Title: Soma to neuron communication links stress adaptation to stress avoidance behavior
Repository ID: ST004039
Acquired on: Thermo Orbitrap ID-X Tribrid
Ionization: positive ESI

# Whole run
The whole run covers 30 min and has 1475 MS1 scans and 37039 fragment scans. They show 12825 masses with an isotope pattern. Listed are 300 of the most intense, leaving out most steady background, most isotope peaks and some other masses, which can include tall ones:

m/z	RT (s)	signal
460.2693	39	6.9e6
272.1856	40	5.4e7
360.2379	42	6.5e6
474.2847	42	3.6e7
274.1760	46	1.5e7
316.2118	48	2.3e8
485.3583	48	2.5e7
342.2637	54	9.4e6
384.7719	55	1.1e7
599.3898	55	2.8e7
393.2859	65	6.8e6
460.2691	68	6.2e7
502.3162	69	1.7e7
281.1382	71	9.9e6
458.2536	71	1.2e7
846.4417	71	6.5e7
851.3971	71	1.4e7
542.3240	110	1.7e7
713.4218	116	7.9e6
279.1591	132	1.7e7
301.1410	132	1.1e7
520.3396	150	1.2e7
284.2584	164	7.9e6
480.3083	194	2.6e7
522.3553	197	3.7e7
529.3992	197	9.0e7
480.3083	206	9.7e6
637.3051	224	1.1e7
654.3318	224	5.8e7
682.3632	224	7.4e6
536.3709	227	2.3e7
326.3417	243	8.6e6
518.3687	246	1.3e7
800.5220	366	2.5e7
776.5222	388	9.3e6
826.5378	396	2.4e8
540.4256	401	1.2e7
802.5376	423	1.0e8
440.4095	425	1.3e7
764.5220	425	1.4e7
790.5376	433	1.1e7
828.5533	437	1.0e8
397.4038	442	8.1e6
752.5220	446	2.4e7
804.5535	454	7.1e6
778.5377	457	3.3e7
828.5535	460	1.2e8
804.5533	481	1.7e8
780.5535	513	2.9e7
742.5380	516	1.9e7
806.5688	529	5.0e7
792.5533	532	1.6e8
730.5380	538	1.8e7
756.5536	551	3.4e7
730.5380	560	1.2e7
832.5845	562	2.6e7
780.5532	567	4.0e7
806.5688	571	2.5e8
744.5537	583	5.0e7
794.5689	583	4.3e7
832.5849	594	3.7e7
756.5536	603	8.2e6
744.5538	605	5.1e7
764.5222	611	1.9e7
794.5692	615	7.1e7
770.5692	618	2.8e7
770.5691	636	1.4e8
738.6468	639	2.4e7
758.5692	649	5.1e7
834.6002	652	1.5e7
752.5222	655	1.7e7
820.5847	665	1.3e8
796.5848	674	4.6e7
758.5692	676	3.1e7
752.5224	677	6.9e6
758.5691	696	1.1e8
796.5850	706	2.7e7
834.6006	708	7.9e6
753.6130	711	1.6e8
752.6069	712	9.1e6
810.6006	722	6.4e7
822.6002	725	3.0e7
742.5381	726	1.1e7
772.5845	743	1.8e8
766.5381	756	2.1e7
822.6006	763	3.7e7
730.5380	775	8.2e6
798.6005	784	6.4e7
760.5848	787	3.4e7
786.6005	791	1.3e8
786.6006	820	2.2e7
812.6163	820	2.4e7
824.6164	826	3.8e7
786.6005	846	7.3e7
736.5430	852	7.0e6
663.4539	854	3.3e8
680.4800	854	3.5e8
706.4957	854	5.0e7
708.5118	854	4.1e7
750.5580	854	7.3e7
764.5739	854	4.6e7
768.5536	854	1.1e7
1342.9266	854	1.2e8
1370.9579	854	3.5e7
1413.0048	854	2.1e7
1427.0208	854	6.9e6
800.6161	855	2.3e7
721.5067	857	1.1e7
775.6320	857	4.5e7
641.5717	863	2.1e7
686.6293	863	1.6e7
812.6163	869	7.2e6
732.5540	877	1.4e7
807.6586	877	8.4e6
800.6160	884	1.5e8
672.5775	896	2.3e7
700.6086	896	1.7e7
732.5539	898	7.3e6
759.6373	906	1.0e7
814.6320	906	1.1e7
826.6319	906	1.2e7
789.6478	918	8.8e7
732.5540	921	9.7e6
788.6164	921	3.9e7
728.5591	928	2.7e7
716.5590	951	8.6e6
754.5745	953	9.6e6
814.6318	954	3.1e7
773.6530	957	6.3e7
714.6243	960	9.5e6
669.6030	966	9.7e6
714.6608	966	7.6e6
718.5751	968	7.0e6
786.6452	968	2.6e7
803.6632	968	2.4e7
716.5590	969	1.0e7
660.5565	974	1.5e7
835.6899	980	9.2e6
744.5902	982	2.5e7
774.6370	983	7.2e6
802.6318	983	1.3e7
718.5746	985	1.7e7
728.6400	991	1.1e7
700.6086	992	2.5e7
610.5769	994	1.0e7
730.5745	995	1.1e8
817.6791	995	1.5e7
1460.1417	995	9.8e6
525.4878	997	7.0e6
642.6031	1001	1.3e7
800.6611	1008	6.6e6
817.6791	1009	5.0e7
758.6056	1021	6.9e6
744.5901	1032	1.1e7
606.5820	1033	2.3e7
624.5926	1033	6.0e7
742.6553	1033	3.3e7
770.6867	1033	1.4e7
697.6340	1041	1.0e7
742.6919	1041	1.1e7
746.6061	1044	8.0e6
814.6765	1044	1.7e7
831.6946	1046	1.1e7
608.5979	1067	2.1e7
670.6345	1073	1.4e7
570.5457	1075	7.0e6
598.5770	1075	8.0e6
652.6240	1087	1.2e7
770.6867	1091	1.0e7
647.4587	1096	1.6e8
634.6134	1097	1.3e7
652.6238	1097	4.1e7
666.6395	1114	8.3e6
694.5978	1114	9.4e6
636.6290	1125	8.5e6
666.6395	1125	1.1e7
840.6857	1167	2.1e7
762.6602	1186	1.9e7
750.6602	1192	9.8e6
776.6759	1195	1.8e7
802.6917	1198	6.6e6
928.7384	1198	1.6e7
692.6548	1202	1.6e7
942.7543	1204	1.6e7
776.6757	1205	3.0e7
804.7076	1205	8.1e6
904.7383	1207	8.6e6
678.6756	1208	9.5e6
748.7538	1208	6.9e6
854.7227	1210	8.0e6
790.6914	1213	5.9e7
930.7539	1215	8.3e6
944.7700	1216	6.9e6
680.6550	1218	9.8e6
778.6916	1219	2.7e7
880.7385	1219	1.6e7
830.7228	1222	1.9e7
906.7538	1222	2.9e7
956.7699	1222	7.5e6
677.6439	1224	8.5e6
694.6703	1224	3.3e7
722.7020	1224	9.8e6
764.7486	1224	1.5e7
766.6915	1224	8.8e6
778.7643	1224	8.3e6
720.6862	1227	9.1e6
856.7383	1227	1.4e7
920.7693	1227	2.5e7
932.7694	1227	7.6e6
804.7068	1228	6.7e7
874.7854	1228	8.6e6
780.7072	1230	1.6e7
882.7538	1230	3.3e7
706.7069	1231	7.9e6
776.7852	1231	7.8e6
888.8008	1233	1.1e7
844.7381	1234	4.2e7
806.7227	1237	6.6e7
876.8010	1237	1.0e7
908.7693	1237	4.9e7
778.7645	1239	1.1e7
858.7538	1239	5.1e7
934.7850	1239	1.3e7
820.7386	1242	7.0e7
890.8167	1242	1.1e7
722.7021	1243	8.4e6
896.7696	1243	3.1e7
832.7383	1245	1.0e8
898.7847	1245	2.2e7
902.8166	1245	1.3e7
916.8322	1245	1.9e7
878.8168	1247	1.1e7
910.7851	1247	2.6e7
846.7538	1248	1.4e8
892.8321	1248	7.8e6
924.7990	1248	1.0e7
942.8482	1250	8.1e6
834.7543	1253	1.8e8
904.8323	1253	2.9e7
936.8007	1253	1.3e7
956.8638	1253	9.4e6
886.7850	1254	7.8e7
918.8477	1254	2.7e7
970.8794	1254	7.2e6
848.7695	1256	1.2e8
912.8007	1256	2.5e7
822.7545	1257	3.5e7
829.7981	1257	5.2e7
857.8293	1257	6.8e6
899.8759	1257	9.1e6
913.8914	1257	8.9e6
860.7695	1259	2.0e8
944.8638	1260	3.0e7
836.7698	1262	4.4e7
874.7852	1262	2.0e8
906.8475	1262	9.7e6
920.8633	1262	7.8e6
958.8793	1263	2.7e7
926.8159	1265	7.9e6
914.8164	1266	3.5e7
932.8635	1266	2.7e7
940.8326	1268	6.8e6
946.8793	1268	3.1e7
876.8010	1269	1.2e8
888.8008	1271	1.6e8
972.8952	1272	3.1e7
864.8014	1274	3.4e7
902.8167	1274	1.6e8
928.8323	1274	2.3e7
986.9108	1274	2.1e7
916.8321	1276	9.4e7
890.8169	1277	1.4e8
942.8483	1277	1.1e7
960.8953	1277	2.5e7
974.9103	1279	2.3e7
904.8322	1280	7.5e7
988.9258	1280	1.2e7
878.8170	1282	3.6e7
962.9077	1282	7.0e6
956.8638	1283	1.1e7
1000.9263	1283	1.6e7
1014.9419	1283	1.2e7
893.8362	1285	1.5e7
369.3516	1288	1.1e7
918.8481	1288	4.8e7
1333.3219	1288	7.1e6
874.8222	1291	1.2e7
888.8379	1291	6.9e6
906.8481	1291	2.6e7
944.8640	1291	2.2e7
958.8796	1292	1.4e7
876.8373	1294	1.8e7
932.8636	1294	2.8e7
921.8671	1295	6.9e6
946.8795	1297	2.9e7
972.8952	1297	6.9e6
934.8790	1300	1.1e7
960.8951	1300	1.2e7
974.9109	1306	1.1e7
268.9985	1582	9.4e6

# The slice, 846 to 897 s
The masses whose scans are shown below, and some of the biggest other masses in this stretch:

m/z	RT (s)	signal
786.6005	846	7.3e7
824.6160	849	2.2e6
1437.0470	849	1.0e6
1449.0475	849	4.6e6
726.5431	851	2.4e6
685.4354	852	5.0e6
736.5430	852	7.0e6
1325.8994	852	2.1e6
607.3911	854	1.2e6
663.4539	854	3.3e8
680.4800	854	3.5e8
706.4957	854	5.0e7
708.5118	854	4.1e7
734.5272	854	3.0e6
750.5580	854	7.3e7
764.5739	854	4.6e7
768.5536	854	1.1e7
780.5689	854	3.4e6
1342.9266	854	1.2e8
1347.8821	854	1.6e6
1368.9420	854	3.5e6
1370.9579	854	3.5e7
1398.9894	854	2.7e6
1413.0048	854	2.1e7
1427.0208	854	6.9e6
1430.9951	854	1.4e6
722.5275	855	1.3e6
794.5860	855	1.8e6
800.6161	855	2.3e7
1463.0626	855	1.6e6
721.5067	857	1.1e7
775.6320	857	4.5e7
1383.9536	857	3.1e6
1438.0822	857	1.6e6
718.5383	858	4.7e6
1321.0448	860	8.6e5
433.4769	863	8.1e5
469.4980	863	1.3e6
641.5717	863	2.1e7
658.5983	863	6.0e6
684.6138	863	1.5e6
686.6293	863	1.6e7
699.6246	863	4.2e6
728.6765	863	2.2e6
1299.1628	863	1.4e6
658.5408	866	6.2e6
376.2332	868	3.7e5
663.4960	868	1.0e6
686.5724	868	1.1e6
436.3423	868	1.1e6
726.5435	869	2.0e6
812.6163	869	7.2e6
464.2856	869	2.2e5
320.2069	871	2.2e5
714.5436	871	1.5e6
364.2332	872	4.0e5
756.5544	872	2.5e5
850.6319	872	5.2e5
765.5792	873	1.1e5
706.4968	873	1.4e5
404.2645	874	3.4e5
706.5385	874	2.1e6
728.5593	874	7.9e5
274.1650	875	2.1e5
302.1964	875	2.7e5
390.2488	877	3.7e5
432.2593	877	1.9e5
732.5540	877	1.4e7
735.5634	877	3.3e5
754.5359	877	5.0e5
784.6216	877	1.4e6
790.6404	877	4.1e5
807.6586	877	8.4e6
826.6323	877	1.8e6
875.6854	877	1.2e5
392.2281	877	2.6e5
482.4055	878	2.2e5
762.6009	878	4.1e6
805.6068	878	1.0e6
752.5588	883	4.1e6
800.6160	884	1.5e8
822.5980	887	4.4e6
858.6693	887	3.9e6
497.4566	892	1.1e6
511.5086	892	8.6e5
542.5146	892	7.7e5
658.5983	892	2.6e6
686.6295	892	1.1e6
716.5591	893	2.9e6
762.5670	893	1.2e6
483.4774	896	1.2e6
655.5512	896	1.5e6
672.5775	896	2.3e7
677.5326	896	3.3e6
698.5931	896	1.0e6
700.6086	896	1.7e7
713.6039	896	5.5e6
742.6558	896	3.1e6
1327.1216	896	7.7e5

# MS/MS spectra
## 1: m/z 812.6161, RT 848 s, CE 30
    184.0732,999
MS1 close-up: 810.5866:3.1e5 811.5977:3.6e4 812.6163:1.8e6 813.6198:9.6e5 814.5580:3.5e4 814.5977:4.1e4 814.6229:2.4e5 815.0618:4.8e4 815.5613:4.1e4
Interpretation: [M+H]+ of PC 38:3, C46H86NO8P. Confidence 0.96.
Peaks:
- 184.0732 = C5H15NO4P+

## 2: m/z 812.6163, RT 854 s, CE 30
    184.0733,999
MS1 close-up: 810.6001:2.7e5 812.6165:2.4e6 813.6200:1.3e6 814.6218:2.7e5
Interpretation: [M+H]+ of PC 38:3, C46H86NO8P. Confidence 0.96.
Peaks:
- 184.0733 = C5H15NO4P+

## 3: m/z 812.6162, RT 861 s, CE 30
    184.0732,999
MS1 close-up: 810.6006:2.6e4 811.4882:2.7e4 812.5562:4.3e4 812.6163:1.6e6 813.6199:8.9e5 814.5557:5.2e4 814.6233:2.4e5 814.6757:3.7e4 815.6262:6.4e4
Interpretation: [M+H]+ of PC 38:3, C46H86NO8P. Confidence 0.96.
Peaks:
- 184.0732 = C5H15NO4P+

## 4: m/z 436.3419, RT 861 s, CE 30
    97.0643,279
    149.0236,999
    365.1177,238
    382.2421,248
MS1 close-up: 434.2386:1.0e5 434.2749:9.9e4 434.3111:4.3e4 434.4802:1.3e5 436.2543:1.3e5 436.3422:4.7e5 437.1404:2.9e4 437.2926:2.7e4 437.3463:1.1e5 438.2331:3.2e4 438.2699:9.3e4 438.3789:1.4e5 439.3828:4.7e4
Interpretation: Composition C26H46NO4+; not identified further. Confidence 0.96.
Peaks:
- 97.0643 = C6H9O+
- 149.0236 = C8H5O3+

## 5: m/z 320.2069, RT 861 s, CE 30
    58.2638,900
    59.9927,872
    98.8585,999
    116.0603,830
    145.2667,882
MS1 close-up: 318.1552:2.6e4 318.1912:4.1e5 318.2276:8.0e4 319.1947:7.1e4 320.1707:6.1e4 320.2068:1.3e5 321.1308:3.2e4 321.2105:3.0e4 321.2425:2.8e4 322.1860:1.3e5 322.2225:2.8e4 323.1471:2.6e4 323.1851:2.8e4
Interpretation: Composition C15H30NO6+; not identified further. A better scan would help confirm this. Much of the strong signal is not assigned to this ion.

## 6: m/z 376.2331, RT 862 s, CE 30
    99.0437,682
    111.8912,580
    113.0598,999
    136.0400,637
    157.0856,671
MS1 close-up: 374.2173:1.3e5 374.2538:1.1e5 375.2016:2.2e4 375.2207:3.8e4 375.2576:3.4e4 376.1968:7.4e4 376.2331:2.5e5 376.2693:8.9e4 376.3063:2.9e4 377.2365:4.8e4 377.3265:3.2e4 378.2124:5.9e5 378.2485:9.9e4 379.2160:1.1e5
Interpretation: Best ion formula, uncertain: C18H34NO7+. Confidence 0.54.
Peaks:
- 99.0437 = C5H7O2+
- 113.0598 = C6H9O2+
- 136.0400 = C7H6NO2+
- 157.0856 = C8H13O3+

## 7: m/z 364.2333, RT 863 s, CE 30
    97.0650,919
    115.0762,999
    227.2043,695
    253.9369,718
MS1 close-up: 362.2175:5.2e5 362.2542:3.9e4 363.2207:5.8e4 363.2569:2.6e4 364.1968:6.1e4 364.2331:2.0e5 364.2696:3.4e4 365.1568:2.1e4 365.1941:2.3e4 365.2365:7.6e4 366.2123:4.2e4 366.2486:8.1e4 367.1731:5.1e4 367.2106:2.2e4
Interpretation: Best ion formula, uncertain: C17H34NO7+. Another ion of the same compound would help confirm this. Confidence 0.78.
Peaks:
- 97.0650 = C6H9O+
- 115.0762 = C6H11O2+

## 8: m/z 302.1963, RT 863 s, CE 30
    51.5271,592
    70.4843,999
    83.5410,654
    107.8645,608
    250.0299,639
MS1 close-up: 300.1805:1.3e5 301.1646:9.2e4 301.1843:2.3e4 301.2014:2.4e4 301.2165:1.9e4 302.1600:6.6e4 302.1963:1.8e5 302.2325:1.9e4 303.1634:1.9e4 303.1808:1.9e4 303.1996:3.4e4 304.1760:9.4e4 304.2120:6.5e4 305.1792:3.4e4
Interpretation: Best ion formula, uncertain: C15H28NO5+. A better scan would help confirm this. Much of the strong signal is not assigned to this ion.

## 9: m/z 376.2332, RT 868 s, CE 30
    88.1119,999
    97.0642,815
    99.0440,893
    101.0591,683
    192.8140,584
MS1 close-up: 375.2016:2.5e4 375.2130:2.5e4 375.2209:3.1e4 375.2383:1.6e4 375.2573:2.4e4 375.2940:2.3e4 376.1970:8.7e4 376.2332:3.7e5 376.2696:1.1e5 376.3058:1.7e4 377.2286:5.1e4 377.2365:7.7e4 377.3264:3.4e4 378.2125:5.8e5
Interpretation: Best ion formula, uncertain: C18H34NO7+. Confidence 0.54.
Peaks:
- 88.1119 = C5H14N+
- 97.0642 = C6H9O+
- 99.0440 = C5H7O2+
- 101.0591 = C5H9O2+

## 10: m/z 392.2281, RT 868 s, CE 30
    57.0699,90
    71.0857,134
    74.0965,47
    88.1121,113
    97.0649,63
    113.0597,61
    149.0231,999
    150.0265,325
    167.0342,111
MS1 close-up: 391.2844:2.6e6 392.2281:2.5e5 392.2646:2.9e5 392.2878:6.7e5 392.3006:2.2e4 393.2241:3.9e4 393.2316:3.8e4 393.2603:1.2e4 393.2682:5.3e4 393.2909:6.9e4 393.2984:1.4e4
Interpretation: Best ion formula, uncertain: C18H34NO8+. This spectrum alone may not be enough to confirm it. Confidence 0.72. The spectrum may be mixed.
Peaks:
- 57.0699 = C4H9+
- 71.0857 = C5H11+
- 97.0649 = C6H9O+
- 113.0597 = C6H9O2+
- 149.0231 = C8H5O3+
- 167.0342 = C8H7O4+

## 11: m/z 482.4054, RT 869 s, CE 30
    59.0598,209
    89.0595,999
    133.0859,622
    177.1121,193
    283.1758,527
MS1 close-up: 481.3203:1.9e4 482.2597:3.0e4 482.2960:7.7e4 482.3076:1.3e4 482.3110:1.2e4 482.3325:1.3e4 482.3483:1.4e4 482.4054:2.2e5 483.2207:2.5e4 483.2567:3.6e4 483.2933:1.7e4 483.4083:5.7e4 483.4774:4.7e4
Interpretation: [M+NH4]+ of C25H52O7; a weak lead is CCCCCCCCCCCCCOCCOCCOCCOCCOCCOCCO or something close to it. Confidence 0.52.
Chance of each structure for C25H52O7 [M+NH4]+:
- CCCCCCCCCCCCCOCCOCCOCCOCCOCCOCCO (45%)
- something else (55%)

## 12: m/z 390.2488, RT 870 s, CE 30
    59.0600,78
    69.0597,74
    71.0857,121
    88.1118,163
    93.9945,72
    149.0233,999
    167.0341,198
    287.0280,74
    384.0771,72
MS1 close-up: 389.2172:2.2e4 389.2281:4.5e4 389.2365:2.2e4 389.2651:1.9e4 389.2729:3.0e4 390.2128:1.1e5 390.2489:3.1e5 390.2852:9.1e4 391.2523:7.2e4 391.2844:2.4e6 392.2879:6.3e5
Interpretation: Low-mass fragments fit 88.1118 C5H14N+, 71.0857 C5H11+, 59.0600 C2H7N2+.

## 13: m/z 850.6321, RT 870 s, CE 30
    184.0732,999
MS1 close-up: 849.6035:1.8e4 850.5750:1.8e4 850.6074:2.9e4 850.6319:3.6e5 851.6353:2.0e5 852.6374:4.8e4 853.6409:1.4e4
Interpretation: Best ion formula, uncertain: C49H89NO8P+.
Peaks:
- 184.0732 = C5H15NO4P+

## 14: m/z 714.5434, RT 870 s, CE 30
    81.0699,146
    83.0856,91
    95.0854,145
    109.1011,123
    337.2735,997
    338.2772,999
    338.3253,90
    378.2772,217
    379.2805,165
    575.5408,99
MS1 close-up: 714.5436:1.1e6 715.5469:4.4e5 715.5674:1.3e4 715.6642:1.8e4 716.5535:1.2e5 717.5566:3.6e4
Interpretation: Composition C40H77NO7P+; not identified further. Confidence 0.99.
Peaks:
- 81.0699 = C6H9+
- 83.0856 = C6H11+
- 95.0854 = C7H11+
- 109.1011 = C8H13+
- 337.2735 = C21H37O3+
- 378.2772 = C19H41NO4P+

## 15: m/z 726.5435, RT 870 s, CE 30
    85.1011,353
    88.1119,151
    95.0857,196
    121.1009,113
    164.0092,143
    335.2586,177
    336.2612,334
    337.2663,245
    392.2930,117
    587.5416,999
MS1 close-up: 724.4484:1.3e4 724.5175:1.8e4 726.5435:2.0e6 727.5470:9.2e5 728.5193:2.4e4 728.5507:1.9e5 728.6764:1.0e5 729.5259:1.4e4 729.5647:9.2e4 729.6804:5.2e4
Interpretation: Best ion formula, uncertain: C41H77NO7P+.

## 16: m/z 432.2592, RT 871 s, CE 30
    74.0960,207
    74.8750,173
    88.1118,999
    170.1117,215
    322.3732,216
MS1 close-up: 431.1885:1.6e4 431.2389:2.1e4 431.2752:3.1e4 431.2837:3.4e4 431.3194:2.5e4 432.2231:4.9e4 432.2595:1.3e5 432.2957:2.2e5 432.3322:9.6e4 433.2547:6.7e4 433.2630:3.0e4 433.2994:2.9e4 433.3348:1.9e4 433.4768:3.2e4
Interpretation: Low-mass fragments fit 88.1118 C5H14N+, 74.0960 C4H12N+. The spectrum may be mixed.

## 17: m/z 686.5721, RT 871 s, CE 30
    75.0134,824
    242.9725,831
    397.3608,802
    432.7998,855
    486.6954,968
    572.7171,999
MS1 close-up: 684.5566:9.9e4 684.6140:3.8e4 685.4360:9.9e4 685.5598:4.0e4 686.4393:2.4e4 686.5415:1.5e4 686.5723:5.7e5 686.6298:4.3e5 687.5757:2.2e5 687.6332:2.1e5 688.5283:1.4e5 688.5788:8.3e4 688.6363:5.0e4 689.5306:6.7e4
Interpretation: Likely inorganic or metal-containing ion. Confidence 0.65.

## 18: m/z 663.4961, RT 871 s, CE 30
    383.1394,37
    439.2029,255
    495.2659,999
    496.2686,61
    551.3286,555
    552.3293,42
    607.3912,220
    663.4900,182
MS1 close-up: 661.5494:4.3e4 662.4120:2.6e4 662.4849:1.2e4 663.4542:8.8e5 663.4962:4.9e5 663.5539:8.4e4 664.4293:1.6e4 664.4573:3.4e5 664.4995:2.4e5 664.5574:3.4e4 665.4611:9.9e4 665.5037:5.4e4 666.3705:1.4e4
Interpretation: Composition C41H68NaO5+; not identified further. Another ion of the same compound would help confirm this. Much of the strong signal is not assigned to this ion. The spectrum may be mixed.

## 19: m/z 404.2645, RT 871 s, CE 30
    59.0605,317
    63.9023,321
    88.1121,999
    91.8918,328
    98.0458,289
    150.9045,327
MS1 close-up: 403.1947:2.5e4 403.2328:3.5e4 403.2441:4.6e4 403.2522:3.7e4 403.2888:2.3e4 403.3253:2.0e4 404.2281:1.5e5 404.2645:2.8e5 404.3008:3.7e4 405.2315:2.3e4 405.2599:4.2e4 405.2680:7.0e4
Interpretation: Best ion formula, uncertain: C20H38NO7+. A better scan would help confirm this. Much of the strong signal is not assigned to this ion.

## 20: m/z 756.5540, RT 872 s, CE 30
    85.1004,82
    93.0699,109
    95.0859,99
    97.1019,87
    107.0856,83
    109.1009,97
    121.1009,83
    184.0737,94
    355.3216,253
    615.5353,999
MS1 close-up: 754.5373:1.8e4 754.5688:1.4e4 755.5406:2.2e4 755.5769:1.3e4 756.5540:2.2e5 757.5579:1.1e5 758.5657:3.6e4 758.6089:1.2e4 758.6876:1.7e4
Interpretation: Composition C42H79NO8P+; not identified further. Confidence 1.00.
Peaks:
- 85.1004 = C6H13+
- 93.0699 = C7H9+
- 95.0859 = C7H11+
- 97.1019 = C7H13+
- 107.0856 = C8H11+
- 109.1009 = C8H13+
- 121.1009 = C9H13+
- 184.0737 = C5H15NO4P+
- 615.5353 = C40H71O4+

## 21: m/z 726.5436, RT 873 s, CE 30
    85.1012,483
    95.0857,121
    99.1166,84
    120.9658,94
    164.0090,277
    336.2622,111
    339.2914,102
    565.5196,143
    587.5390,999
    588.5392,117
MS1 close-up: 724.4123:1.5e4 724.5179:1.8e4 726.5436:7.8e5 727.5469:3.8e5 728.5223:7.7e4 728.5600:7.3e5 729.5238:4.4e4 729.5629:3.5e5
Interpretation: Probably PE O-36:4, C41H76NO7P, as [M+H]+. A better scan would help confirm this. Confidence 0.82.
Peaks:
- 85.1012 = C6H13+
- 95.0857 = C7H11+
- 99.1166 = C7H15+
- 339.2914 = C24H37N+•
- 565.5196 = C36H69O4+
- 587.5390 = C39H71O3+

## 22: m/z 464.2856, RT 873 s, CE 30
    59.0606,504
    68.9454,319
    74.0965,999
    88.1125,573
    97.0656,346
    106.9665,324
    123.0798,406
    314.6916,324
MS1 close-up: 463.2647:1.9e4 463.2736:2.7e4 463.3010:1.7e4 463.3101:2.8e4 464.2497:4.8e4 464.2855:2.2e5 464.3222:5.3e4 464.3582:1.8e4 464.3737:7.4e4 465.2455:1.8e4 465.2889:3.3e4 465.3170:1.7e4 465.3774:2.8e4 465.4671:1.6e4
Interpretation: Best ion formula, uncertain: C22H42NO9+. Another ion of the same compound would help confirm this. Confidence 0.54.
Peaks:
- 74.0965 = C4H12N+
- 88.1125 = C5H14N+
- 123.0798 = C8H11O+

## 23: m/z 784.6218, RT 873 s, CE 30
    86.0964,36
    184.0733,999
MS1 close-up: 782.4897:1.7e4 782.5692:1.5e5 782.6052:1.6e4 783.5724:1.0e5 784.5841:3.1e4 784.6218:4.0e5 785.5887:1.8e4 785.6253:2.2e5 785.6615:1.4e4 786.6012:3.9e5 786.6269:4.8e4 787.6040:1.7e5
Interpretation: Best ion formula, uncertain: C45H87NO7P+.
Peaks:
- 184.0733 = C5H15NO4P+

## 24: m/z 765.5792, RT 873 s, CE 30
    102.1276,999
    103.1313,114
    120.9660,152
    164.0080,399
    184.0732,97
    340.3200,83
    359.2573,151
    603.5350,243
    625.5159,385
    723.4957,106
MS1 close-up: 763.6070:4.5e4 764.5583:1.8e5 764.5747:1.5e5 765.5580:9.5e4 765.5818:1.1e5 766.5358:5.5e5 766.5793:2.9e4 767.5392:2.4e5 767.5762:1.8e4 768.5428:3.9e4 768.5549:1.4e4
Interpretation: Low-mass fragments fit 102.1276 C6H16N+.

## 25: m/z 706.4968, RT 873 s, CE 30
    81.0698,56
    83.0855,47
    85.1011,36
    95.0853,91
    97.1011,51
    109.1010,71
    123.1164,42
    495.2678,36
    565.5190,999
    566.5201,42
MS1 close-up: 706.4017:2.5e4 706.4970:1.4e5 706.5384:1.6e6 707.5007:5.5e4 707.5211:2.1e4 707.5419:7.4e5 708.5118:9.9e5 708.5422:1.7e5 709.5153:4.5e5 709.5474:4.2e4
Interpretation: Low-mass fragments fit 109.1010 C8H13+, 97.1011 C7H13+, 95.0853 C7H11+, 81.0698 C6H9+. The spectrum may be mixed.

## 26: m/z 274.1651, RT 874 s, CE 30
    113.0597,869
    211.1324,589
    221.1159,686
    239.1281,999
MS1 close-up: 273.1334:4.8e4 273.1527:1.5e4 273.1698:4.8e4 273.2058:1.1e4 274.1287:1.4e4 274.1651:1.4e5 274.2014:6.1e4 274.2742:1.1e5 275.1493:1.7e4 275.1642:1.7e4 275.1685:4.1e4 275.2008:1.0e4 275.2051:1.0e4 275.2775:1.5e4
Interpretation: Best ion formula, uncertain: C13H24NO5+. Confidence 0.85. The spectrum may be mixed.
Peaks:
- 113.0597 = C6H9O2+
- 211.1324 = C12H19O3+
- 221.1159 = C13H17O3+
- 239.1281 = C13H19O4+

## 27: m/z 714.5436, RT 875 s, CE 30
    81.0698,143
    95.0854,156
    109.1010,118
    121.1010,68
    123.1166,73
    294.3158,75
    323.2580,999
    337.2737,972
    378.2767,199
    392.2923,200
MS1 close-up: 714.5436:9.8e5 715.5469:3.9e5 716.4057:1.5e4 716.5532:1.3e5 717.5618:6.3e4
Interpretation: C40H77NO7P+; most likely C40H76NO7P as [M+H]+. No structure assigned. Confidence 0.99. Class: Glycerophospholipids.
Peaks:
- 81.0698 = C6H9+
- 95.0854 = C7H11+
- 109.1010 = C8H13+
- 121.1010 = C9H13+
- 123.1166 = C9H15+
- 294.3158 = C20H40N+
- 323.2580 = C20H35O3+
- 337.2737 = C21H37O3+
- 378.2767 = C19H41NO4P+
- 392.2923 = C20H43NO4P+

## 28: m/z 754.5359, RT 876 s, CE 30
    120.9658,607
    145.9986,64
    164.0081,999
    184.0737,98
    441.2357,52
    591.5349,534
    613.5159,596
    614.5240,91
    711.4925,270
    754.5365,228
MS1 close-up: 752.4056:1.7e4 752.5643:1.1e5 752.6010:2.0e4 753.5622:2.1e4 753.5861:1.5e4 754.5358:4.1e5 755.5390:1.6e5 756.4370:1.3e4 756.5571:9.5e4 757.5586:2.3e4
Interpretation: Composition C40H78NNaO8P+; not identified further. Confidence 0.97.
Peaks:
- 164.0081 = C2H8NNaO4P+
- 441.2357 = C21H39NaO6P+
- 591.5349 = C38H71O4+
- 613.5159 = C38H70NaO4+
- 614.5240 = C34H74NNaO4P+
- 711.4925 = C38H73NaO8P+
- 754.5365 = C40H78NNaO8P+ precursor

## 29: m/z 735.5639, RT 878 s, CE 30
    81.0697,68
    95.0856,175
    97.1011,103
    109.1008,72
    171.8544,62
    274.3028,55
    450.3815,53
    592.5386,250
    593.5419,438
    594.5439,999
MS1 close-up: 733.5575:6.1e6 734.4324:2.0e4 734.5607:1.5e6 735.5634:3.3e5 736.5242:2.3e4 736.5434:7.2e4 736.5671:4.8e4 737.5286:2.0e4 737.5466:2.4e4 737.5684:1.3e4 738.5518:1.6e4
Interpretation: Composition C39H80N2O8P+; not identified further. Another ion of the same compound would help confirm this. Confidence 0.96.
Peaks:
- 81.0697 = C6H9+
- 95.0856 = C7H11+
- 97.1011 = C7H13+
- 109.1008 = C8H13+
- 594.5439 = C37H72NO4+

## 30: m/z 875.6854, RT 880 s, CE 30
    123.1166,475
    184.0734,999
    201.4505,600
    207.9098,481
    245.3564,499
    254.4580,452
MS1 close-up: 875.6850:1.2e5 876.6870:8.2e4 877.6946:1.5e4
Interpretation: Best ion formula, uncertain: C48H96N2O9P+. A better scan would help confirm this. Much of the strong signal is not assigned to this ion.

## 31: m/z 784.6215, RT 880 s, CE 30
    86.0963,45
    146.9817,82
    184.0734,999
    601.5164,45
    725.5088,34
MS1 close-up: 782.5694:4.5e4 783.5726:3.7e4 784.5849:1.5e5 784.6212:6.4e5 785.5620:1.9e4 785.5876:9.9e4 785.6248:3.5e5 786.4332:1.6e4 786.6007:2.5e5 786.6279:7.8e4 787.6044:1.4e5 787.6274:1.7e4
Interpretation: C45H87NO7P+; most likely C45H86NO7P as [M+H]+. No structure assigned. Confidence 0.93. Class: Glycerophospholipids.
Peaks:
- 86.0963 = C5H12N+
- 184.0734 = C5H15NO4P+
- 601.5164 = C39H69O4+

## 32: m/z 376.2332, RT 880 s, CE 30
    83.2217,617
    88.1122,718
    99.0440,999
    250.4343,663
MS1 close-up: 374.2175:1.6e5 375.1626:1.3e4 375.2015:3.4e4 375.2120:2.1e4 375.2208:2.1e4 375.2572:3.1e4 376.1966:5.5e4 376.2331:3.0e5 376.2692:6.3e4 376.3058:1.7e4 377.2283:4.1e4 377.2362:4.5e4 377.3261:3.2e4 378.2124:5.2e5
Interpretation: Best ion formula, uncertain: C18H34NO7+. A better scan would help confirm this. Confidence 0.83.
Peaks:
- 88.1122 = C5H14N+
- 99.0440 = C5H7O2+

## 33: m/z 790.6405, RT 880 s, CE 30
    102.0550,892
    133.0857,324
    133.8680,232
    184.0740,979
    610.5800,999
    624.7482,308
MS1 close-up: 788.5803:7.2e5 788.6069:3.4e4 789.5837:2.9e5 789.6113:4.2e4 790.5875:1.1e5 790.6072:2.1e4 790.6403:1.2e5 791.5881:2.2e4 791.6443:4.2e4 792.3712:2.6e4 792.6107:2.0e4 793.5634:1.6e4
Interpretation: Low-mass fragments fit 133.0857 C6H13O3+, 102.0550 C4H8NO2+. The spectrum may be mixed.

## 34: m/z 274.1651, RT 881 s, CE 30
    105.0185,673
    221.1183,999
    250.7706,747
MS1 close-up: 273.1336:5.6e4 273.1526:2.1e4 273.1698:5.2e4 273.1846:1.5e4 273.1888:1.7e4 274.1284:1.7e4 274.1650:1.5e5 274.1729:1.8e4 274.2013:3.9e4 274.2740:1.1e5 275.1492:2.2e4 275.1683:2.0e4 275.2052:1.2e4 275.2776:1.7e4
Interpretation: Composition C13H24NO5+; not identified further. A better scan would help confirm this. The spectrum may be mixed.

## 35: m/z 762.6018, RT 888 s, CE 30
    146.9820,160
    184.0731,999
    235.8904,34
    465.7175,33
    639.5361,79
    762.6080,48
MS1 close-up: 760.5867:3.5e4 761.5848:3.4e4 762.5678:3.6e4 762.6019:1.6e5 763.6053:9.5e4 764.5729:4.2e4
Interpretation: A weak lead: PC 34:0, C42H84NO8P, [M+H]+. Confidence 0.65.
Peaks:
- 184.0731 = C5H15NO4P+
- 762.6080 = C42H85NO8P+ precursor

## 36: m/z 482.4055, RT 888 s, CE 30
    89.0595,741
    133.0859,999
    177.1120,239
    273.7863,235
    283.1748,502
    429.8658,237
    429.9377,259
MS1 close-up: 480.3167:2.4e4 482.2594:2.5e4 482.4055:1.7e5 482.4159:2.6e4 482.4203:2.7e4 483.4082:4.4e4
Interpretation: [M+NH4]+ of C25H52O7; a weak lead is CCCCCCCCCCCCCOCCOCCOCCOCCOCCOCCO or something close to it. Confidence 0.52. Class: Organooxygen compounds.
Peaks:
- 283.1748 = C12H27O7+
Chance of each structure for C25H52O7 [M+NH4]+:
- CCCCCCCCCCCCCOCCOCCOCCOCCOCCOCCO (44%)
- something else (56%)

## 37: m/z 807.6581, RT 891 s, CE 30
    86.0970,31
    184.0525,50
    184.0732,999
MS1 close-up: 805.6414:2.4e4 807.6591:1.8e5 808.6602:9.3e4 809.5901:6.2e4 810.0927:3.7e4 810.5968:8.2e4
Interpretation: Best ion formula, uncertain: C44H92N2O8P+. Confidence 0.66.
Peaks:
- 184.0732 = C5H15NO4P+

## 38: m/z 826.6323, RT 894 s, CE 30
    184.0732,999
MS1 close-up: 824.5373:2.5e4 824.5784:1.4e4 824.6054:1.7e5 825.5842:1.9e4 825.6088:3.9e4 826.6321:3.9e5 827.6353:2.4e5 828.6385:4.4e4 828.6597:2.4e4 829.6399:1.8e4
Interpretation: Best ion formula, uncertain: C47H89NO8P+. Confidence 0.84.
Peaks:
- 184.0732 = C5H15NO4P+

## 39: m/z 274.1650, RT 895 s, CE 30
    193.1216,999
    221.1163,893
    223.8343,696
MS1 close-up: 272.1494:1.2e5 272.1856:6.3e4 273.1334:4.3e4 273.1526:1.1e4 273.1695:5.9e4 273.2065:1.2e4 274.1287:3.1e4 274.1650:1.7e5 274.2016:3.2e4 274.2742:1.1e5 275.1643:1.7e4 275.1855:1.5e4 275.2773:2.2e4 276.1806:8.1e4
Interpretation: Best ion formula, uncertain: C13H24NO5+. A better scan would help confirm this. Confidence 0.83. The spectrum may be mixed.
Peaks:
- 193.1216 = C12H17O2+
- 221.1163 = C13H17O3+

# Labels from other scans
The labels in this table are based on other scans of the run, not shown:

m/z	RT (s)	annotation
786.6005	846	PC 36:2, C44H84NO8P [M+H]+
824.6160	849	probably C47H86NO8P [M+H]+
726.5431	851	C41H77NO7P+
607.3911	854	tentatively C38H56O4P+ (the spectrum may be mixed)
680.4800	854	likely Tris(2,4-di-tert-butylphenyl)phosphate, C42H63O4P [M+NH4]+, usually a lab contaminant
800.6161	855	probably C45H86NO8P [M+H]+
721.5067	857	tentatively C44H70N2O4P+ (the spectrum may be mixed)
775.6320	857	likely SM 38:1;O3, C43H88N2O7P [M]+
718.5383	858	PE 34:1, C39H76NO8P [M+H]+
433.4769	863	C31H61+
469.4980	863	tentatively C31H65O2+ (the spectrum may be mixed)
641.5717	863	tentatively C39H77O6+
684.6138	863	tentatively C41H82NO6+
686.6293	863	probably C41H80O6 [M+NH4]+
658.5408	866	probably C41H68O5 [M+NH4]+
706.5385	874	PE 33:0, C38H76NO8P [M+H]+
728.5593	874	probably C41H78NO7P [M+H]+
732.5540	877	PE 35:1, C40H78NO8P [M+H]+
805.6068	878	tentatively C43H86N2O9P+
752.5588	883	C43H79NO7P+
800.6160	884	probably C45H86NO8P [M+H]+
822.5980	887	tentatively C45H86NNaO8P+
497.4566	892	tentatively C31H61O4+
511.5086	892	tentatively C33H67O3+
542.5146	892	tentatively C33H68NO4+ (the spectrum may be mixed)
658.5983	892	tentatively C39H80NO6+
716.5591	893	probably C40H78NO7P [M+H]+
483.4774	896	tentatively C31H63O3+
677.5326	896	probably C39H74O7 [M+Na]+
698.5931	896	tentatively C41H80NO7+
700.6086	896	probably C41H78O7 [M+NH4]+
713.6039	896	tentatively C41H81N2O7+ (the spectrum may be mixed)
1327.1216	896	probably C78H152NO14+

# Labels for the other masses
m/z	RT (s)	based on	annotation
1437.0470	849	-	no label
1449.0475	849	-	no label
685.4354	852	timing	probably [M+Na]+ of the molecule that gives 680.4800 (likely Tris(2,4-di-tert-butylphenyl)phosphate), usually a lab contaminant
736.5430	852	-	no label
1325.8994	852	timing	probably [2M+H]+ of the molecule that gives 680.4800 (likely Tris(2,4-di-tert-butylphenyl)phosphate), usually a lab contaminant
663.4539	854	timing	probably [M+H]+ of the molecule that gives 680.4800 (likely Tris(2,4-di-tert-butylphenyl)phosphate), usually a lab contaminant
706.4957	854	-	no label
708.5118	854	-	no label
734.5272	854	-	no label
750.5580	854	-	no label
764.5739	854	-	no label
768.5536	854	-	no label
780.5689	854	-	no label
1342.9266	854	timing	probably [2M+NH4]+ of the molecule that gives 680.4800 (likely Tris(2,4-di-tert-butylphenyl)phosphate), usually a lab contaminant
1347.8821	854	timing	probably [2M+Na]+ of the molecule that gives 680.4800 (likely Tris(2,4-di-tert-butylphenyl)phosphate), usually a lab contaminant
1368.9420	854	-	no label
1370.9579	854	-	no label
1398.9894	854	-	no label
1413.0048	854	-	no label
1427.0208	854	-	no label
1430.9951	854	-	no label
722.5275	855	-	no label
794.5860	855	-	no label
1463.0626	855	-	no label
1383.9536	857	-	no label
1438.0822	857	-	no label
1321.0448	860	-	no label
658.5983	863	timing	probably [M+NH4]+ of the molecule that gives 641.5717 (tentatively C39H76O6)
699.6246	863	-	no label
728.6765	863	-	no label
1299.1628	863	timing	probably [2M+NH4]+ of the molecule that gives 641.5717 (tentatively C39H76O6)
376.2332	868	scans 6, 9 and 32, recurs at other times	tentatively C18H34NO7+ (perhaps background, or a peak's tail)
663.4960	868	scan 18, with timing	probably [M+Na]+ of the molecule that gives 658.5408 (C41H68O5)
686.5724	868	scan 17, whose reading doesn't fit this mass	no label
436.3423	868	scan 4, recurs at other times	C26H46NO4+ (perhaps background, or a peak's tail)
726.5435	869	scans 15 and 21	likely PE O-36:4, C41H76NO7P [M+H]+
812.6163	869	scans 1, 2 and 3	PC 38:3, C46H86NO8P [M+H]+
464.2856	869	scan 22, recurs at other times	tentatively C22H42NO9+ (perhaps background, or a peak's tail)
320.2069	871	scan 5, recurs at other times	probably C15H30NO6+ (the spectrum may be mixed) (perhaps background, or a peak's tail)
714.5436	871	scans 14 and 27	probably C40H76NO7P [M+H]+
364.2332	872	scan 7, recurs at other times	tentatively C17H34NO7+ (perhaps background, or a peak's tail)
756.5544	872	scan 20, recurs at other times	C42H79NO8P+ (perhaps background, or a peak's tail)
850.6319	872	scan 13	tentatively C49H89NO8P+
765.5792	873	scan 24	no label
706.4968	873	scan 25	no label
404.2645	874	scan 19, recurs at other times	tentatively C20H38NO7+ (the spectrum may be mixed) (perhaps background, or a peak's tail)
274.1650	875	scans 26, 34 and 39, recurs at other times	tentatively C13H24NO5+ (the spectrum may be mixed) (perhaps background, or a peak's tail)
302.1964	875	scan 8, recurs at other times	tentatively C15H28NO5+ (the spectrum may be mixed) (perhaps background, or a peak's tail)
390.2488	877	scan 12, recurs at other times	no label (perhaps background, or a peak's tail)
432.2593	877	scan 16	no label
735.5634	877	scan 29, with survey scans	probably an isotope peak of 732.5540, and not the ion that its scan alone suggests
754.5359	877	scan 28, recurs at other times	C40H78NNaO8P+ (perhaps background, or a peak's tail)
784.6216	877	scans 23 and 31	probably C45H86NO7P [M+H]+
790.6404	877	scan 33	no label
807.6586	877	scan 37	tentatively C44H92N2O8P+
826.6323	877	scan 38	tentatively C47H89NO8P+
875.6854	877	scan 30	tentatively C48H96N2O9P+ (the spectrum may be mixed)
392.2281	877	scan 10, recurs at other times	tentatively C18H34NO8+ (the spectrum may be mixed) (perhaps background, or a peak's tail)
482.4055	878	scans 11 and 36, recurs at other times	tentatively CCCCCCCCCCCCCOCCOCCOCCOCCOCCOCCO or an isomer, C25H52O7 [M+NH4]+, usually a lab contaminant (perhaps background, or a peak's tail)
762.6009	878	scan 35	tentatively PC 34:0, C42H84NO8P [M+H]+
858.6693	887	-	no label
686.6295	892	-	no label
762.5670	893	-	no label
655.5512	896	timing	probably [M+H]+ of the molecule that gives 677.5326 (C39H74O7)
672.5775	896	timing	probably [M+NH4]+ of the molecule that gives 677.5326 (C39H74O7)
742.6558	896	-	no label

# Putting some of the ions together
- At 854 s, 6 masses probably come from one molecule, likely Tris(2,4-di-tert-butylphenyl)phosphate (C42H63O4P), usually a lab contaminant: 680.4800 [M+NH4]+, 663.4539 [M+H]+, 685.4354 [M+Na]+, 1325.8994 [2M+H]+, 1347.8821 [2M+Na]+ and 1342.9266 [2M+NH4]+.
- At 863 s, 3 masses probably come from one molecule, C39H76O6: 641.5717 [M+H]+, 658.5983 [M+NH4]+ and 1299.1628 [2M+NH4]+.
- At 866 s, 2 masses probably come from one molecule, C41H68O5: 658.5408 [M+NH4]+ and 663.4960 [M+Na]+.
- At 896 s, 3 masses probably come from one molecule, C39H74O7: 677.5326 [M+Na]+, 655.5512 [M+H]+ and 672.5775 [M+NH4]+.